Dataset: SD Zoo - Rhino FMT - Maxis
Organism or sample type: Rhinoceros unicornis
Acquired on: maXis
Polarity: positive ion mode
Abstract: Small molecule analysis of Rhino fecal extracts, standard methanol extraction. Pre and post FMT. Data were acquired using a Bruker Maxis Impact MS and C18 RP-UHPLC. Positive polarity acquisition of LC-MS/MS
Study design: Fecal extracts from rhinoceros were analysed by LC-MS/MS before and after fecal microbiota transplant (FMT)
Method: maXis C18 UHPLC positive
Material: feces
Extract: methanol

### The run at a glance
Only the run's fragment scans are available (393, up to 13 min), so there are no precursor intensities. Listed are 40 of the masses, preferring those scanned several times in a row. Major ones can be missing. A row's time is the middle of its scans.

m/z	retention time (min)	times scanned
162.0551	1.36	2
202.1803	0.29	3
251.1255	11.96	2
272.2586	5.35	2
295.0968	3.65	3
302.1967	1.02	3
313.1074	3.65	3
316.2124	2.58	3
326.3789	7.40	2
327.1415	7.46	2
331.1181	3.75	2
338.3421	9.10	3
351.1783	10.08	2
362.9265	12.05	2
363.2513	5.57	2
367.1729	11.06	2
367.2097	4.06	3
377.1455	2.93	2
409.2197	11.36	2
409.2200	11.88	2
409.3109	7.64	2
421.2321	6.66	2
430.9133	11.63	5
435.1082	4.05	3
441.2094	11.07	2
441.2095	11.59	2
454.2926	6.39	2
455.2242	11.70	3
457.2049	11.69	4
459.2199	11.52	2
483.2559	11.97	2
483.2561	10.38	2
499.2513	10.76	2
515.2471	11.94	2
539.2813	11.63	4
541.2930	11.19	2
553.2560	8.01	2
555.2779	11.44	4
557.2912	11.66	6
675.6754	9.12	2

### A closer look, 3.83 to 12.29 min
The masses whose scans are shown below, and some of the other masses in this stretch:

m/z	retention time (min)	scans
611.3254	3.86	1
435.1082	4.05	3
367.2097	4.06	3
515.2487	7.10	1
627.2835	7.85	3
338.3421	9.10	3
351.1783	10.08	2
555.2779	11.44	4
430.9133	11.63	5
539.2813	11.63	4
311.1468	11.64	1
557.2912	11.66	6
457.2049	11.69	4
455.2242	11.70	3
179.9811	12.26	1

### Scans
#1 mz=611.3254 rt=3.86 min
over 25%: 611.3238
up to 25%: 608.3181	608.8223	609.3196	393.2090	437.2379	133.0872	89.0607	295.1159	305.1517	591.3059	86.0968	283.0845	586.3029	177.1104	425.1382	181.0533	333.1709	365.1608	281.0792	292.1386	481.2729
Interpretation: Small ions: 133.0872 C6H13O3+, 89.0607 C4H9O2+, 86.0968 C5H12N+.

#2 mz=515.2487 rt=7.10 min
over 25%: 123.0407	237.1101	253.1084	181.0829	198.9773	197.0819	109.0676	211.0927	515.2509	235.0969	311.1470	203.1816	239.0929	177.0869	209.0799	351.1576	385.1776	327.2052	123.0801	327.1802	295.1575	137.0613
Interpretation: Ion formula probably C21H35N6O9+. The call may need more than this one scan.
Assigned peaks:
- m/z 123.0801 C8H11O+
- m/z 177.0869 C6H13N2O4+
- m/z 211.0927 C6H15N2O6+
- m/z 385.1776 C19H23N5O4+•
- m/z 515.2509 C21H35N6O9+ precursor

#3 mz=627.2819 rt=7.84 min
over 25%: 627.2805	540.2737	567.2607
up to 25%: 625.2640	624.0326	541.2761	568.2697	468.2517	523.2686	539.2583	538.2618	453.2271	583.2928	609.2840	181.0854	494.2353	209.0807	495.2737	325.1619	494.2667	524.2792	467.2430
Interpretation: Likely formula C35H38N4O7 ([M+H]+, ion C35H39N4O7+).
Possible structures for C35H38N4O7 [M+H]+ (probability):
- CCC1c2cc3[nH]c4c(c3C)C(=O)C(O)(C(=O)OC)c4c3nc(cc4[nH]c(cc(n2)C1C)c(C(C)=O)c4C)C(C)C3CCC(=O)O: 40%
- other: 60%
Assigned peaks:
- m/z 181.0854 C10H13O3+
- m/z 209.0807 C11H13O4+
- m/z 325.1619 C15H23N3O5+•
- m/z 494.2353 C32H32NO4+ loss of C3H7N3O3
- m/z 538.2618 C34H36NO5+ loss of CH3N3O2
- m/z 539.2583 C33H35N2O5+ loss of C2H4N2O2
- m/z 567.2607 C33H35N4O5+ loss of C2H4O2
- m/z 583.2928 C34H39N4O5+ loss of CO2
- m/z 627.2805 C35H39N4O7+ precursor

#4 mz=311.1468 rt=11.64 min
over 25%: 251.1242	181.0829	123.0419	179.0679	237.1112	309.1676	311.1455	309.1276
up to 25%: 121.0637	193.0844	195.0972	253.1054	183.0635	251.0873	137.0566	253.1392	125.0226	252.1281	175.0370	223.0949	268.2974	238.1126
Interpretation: Ion formula probably C14H24NaO6+. The call may need more than this one scan.
Assigned peaks:
- m/z 121.0637 C6H10NaO+ loss of C8H14O5
- m/z 125.0226 C6H5O3+
- m/z 179.0679 C8H12NaO3+ loss of C6H12O3
- m/z 181.0829 C8H14NaO3+ loss of C6H10O3
- m/z 183.0635 C7H12NaO4+ loss of C7H12O2
- m/z 193.0844 C9H14NaO3+ loss of C5H10O3
- m/z 223.0949 C10H16NaO4+ loss of C4H8O2
- m/z 253.1054 C11H18NaO5+ loss of C3H6O
- m/z 311.1455 C14H24NaO6+ precursor

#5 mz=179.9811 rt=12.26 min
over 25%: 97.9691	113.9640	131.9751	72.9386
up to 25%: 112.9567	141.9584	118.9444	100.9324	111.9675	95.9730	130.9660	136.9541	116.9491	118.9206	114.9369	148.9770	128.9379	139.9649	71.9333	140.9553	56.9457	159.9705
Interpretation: Likely inorganic or metal-containing ion.

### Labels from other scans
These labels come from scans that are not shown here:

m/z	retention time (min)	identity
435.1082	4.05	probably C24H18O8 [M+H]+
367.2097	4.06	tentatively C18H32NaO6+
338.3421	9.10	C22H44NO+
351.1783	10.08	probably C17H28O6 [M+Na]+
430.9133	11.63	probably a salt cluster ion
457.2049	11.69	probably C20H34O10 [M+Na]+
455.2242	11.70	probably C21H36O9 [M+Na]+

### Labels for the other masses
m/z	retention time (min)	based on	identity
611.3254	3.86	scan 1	unknown
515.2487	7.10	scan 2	tentatively C21H35N6O9+
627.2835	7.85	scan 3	probably C35H38N4O7 [M+H]+
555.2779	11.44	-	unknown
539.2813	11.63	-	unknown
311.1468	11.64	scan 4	tentatively C14H24NaO6+
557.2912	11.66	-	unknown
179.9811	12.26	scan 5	probably an inorganic or metal-containing ion